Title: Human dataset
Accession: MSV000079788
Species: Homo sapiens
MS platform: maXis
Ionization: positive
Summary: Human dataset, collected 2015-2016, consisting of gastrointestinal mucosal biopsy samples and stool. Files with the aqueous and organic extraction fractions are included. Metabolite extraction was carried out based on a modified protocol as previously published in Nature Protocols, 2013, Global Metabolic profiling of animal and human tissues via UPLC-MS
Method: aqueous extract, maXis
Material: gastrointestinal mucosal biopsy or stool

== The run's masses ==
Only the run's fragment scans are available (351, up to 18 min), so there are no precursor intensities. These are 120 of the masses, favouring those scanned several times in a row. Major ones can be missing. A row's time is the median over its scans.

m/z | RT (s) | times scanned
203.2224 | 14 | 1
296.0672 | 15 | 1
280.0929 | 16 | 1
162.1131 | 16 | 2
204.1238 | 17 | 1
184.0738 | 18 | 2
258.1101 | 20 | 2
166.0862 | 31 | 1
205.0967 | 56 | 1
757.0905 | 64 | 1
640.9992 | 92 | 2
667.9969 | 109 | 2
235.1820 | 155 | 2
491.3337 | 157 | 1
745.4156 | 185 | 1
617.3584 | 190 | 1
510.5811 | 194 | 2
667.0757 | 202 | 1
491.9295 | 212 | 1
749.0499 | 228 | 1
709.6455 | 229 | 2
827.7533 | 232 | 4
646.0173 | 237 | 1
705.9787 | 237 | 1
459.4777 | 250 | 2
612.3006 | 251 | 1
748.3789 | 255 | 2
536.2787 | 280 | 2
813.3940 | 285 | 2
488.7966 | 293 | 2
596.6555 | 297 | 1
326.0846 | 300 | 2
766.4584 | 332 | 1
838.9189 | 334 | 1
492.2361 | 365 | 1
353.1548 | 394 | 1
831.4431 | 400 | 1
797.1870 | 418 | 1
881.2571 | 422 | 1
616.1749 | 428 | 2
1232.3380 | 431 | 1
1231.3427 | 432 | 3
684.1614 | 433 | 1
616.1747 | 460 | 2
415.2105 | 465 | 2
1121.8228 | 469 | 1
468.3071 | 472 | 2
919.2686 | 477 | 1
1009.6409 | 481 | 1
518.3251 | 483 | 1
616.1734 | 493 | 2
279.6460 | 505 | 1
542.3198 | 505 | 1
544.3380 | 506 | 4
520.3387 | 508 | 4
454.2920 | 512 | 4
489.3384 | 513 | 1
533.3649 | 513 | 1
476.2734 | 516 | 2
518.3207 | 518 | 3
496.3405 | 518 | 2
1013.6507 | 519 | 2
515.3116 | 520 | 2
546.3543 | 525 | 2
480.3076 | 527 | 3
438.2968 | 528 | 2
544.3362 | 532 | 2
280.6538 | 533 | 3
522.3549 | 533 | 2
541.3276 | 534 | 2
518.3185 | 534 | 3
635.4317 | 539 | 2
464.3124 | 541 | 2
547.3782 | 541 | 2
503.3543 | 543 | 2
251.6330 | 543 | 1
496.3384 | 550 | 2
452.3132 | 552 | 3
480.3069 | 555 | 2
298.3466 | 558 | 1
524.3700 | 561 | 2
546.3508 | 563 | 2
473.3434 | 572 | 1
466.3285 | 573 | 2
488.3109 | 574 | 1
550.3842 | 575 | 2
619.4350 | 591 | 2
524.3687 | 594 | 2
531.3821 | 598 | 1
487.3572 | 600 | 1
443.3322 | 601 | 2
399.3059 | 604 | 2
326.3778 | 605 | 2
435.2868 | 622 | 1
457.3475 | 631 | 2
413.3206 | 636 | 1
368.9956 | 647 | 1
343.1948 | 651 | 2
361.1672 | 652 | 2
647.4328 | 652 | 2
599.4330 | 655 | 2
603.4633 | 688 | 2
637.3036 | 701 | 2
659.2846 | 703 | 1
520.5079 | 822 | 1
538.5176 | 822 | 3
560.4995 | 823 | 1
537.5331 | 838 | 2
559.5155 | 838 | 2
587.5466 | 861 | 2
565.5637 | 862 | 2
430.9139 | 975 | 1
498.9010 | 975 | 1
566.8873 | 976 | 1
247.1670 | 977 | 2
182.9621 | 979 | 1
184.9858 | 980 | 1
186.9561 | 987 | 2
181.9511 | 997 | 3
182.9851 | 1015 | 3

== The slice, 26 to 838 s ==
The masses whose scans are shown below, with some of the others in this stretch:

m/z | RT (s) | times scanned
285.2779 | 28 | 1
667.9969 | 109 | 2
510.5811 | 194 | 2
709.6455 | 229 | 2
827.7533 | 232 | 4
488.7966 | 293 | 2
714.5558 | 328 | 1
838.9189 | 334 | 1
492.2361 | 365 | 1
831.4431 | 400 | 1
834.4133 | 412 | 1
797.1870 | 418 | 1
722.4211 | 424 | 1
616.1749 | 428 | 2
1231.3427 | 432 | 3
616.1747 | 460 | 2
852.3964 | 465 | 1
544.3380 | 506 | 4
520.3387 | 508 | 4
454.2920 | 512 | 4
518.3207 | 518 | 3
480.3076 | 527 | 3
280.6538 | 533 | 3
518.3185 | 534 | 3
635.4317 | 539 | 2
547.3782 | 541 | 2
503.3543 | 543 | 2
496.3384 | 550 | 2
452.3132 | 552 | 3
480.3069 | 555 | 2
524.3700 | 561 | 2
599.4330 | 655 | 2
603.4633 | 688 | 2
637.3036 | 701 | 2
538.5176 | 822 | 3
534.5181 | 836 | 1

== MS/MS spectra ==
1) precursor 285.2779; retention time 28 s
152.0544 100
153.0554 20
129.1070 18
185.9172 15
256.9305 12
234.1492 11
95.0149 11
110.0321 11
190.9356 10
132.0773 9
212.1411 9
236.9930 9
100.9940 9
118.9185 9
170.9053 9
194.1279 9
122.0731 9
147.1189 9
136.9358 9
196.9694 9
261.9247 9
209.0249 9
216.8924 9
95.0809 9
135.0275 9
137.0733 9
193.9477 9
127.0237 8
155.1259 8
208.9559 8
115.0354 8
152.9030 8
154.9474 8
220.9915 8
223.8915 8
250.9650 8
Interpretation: Best ion formula, uncertain: C18H37O2+. Much of the strong signal is not assigned to this ion.

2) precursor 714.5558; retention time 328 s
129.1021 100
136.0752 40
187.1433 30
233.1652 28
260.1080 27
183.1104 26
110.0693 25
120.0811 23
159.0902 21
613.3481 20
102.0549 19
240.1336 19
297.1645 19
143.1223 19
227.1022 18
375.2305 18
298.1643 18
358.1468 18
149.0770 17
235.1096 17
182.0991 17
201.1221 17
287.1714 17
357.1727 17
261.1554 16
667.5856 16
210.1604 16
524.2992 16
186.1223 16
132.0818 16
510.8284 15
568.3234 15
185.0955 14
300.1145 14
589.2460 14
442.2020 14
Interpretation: By mass alone: 120.0811 C8H10N+, 102.0549 C4H8NO2+. Often a marker: 120.0811 (phenylalanine immonium); isomers are possible.

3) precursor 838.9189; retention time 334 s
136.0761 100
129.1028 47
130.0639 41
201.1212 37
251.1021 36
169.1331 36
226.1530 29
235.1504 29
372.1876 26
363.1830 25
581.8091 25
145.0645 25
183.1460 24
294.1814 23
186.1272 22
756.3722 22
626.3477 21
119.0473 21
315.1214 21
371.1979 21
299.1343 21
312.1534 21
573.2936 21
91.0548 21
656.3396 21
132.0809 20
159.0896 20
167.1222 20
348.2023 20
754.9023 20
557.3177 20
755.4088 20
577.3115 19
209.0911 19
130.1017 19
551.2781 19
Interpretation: By mass alone: 136.0761 C8H10NO+, 132.0809 C9H10N+, 129.1028 C6H13N2O+, 91.0548 C7H7+. Often a marker: 136.0761 (tyrosine immonium), 91.0548 (benzyl or tropylium); isomers are possible.

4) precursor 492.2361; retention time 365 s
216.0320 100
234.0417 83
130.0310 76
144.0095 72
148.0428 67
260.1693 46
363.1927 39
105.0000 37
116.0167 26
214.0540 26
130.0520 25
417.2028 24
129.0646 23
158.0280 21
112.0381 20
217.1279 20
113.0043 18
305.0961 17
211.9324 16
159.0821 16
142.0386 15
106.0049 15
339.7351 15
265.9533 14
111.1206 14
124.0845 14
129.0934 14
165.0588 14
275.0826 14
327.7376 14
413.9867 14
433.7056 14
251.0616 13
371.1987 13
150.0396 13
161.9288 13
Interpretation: Ion C21H38N3O8S+, likely [M+H]+ of C21H37N3O8S; structure open.
Chance of each structure for C21H37N3O8S [M+H]+:
- CCCCCCCCOC(=O)CCSCC(NC(=O)CCC(N)C(=O)O)C(=O)NCC(=O)O (in silico) (0.11)
- CCCCC(CC)COC(=O)CCSCC(NC(=O)CCC(N)C(=O)O)C(=O)NCC(=O)O (in silico) (0.06)
- not listed (0.83)
Assigned peaks:
- 105.0000 C3H5O2S+
- 112.0381 C5H6NO2+
- 113.0043 C5H5OS+
- 116.0167 C4H6NOS+
- 129.0646 C5H9N2O2+
- 130.0310 C5H8NOS+
- 148.0428 C5H10NO2S+
- 150.0396 C4H8NO5+
- 158.0280 C2H8NO7+
- 165.0588 C6H13O3S+
- 216.0320 C8H10NO4S+
- 234.0417 C8H12NO5S+
- 260.1693 C13H26NO2S+
- 305.0961 C11H17N2O8+
- 363.1927 C16H31N2O5S+
- 371.1987 C18H31N2O4S+
- 417.2028 C19H33N2O6S+

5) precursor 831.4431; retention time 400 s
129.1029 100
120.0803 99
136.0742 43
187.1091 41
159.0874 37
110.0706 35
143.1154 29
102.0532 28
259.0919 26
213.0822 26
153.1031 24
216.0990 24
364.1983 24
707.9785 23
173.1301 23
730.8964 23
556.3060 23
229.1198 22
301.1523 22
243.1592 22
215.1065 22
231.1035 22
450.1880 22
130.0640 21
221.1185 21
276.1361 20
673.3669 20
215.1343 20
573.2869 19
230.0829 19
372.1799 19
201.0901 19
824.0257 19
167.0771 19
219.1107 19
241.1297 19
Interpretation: By mass alone: 153.1031 C8H13N2O+, 129.1029 C6H13N2O+, 120.0803 C8H10N+. Often a marker: 120.0803 (phenylalanine immonium); isomers are possible.

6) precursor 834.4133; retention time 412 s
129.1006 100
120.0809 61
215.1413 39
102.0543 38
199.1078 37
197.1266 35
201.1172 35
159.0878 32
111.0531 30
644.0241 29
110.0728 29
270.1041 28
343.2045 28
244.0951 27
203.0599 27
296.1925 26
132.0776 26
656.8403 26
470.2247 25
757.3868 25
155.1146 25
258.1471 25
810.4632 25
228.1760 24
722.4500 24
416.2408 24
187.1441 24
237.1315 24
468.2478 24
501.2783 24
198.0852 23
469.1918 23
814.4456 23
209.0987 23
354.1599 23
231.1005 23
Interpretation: By mass alone: 120.0809 C8H10N+, 102.0543 C4H8NO2+. Often a marker: 120.0809 (phenylalanine immonium); isomers are possible.

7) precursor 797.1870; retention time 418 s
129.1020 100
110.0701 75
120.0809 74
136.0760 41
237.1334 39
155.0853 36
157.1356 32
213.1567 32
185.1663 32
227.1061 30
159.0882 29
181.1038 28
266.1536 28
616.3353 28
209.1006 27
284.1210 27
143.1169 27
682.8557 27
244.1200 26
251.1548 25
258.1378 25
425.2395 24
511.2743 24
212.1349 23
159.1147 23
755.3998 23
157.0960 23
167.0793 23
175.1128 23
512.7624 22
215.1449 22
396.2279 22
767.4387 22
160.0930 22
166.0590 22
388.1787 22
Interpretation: By mass alone: 155.0853 C12H11+, 136.0760 C8H10NO+, 120.0809 C8H10N+. Often a marker: 136.0760 (tyrosine immonium), 120.0809 (phenylalanine immonium); isomers are possible.

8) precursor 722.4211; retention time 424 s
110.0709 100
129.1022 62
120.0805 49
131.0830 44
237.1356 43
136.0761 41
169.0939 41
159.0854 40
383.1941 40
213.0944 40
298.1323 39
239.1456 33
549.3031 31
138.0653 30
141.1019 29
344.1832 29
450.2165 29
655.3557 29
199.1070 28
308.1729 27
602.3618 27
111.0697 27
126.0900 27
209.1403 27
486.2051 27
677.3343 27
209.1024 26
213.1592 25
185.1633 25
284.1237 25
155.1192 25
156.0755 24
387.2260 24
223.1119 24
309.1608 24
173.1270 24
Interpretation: By mass alone: 136.0761 C8H10NO+, 120.0805 C8H10N+. Often a marker: 136.0761 (tyrosine immonium), 120.0805 (phenylalanine immonium); isomers are possible.

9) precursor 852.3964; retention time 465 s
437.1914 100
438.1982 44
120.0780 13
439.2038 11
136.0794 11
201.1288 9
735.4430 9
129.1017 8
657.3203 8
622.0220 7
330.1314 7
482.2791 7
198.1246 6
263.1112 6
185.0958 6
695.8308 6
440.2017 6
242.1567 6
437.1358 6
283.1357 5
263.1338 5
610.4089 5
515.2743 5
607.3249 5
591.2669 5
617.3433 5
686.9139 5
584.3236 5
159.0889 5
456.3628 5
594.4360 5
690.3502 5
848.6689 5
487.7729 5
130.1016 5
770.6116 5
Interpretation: Best ion formula, uncertain: C48H60NaO12+. The selected precursor is its M+1 isotope peak.

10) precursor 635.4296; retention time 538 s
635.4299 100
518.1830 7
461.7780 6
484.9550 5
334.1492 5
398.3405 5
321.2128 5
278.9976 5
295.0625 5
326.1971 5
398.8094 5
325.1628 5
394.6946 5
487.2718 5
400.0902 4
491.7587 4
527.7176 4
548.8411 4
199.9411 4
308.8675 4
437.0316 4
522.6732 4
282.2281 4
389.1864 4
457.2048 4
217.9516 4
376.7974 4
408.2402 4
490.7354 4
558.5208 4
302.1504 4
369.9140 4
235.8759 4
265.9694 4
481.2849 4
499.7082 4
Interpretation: Best ion formula, uncertain: C31H64NaO11+. This ion alone may not settle the call.

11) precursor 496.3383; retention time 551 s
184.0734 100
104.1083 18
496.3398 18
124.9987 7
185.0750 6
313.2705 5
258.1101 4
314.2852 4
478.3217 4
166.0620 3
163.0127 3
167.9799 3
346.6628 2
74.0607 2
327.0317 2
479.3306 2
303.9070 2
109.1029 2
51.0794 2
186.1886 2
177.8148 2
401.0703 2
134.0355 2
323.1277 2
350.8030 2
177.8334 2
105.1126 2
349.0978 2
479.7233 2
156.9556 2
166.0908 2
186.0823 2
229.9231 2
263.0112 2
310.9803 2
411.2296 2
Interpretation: Ion formula C24H51NO7P+; adduct and structure open. Class: Glycerophospholipids. A better scan would help confirm this.
Assigned peaks:
- 124.9987 C2H6O4P+
- 184.0734 C5H15NO4P+
- 313.2705 C19H37O3+
- 496.3398 C24H51NO7P+ precursor

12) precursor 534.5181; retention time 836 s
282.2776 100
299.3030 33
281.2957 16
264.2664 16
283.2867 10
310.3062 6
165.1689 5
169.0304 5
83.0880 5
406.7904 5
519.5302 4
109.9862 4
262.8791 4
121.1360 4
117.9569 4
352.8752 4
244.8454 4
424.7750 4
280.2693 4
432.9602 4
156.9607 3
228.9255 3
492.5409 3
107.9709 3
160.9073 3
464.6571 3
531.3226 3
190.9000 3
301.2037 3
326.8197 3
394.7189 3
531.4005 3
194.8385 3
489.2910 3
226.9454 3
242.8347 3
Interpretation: Best ion formula, uncertain: C35H68NO2+. A better scan would help confirm this.
Assigned peaks:
- 264.2664 C18H34N+
- 282.2776 C18H36NO+

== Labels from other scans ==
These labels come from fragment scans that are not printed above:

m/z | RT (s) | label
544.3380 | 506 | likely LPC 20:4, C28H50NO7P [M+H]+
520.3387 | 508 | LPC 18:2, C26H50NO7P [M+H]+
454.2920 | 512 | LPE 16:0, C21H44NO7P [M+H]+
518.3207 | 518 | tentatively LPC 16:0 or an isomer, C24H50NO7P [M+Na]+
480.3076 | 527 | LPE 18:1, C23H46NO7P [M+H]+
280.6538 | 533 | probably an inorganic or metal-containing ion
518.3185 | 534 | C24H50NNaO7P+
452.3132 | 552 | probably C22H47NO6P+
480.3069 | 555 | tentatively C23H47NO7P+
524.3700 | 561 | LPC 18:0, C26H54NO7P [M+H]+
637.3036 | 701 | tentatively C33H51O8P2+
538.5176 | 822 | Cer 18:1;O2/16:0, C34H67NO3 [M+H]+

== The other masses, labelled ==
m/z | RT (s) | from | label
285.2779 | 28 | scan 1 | tentatively C18H37O2+ (the spectrum may be mixed)
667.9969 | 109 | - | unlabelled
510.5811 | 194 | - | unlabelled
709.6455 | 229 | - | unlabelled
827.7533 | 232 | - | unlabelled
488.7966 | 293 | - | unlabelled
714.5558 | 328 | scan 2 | unlabelled
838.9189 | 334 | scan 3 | unlabelled
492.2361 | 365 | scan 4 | probably C21H37N3O8S [M+H]+
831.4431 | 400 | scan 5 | unlabelled
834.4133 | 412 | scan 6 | unlabelled
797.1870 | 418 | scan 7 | unlabelled
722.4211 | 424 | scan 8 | unlabelled
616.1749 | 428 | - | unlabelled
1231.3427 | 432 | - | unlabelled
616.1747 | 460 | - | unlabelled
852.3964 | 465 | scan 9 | perhaps an isotope peak of C48H60NaO12+
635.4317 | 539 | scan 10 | tentatively C31H64NaO11+
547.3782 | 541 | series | likely an ethoxylated polymer, in a series 44.026 Da apart in neutral mass
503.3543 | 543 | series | likely an ethoxylated polymer, in a series 44.026 Da apart in neutral mass
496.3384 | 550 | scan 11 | probably C24H51NO7P+
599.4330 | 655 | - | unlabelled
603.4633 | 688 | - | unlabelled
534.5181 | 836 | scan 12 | tentatively C35H68NO2+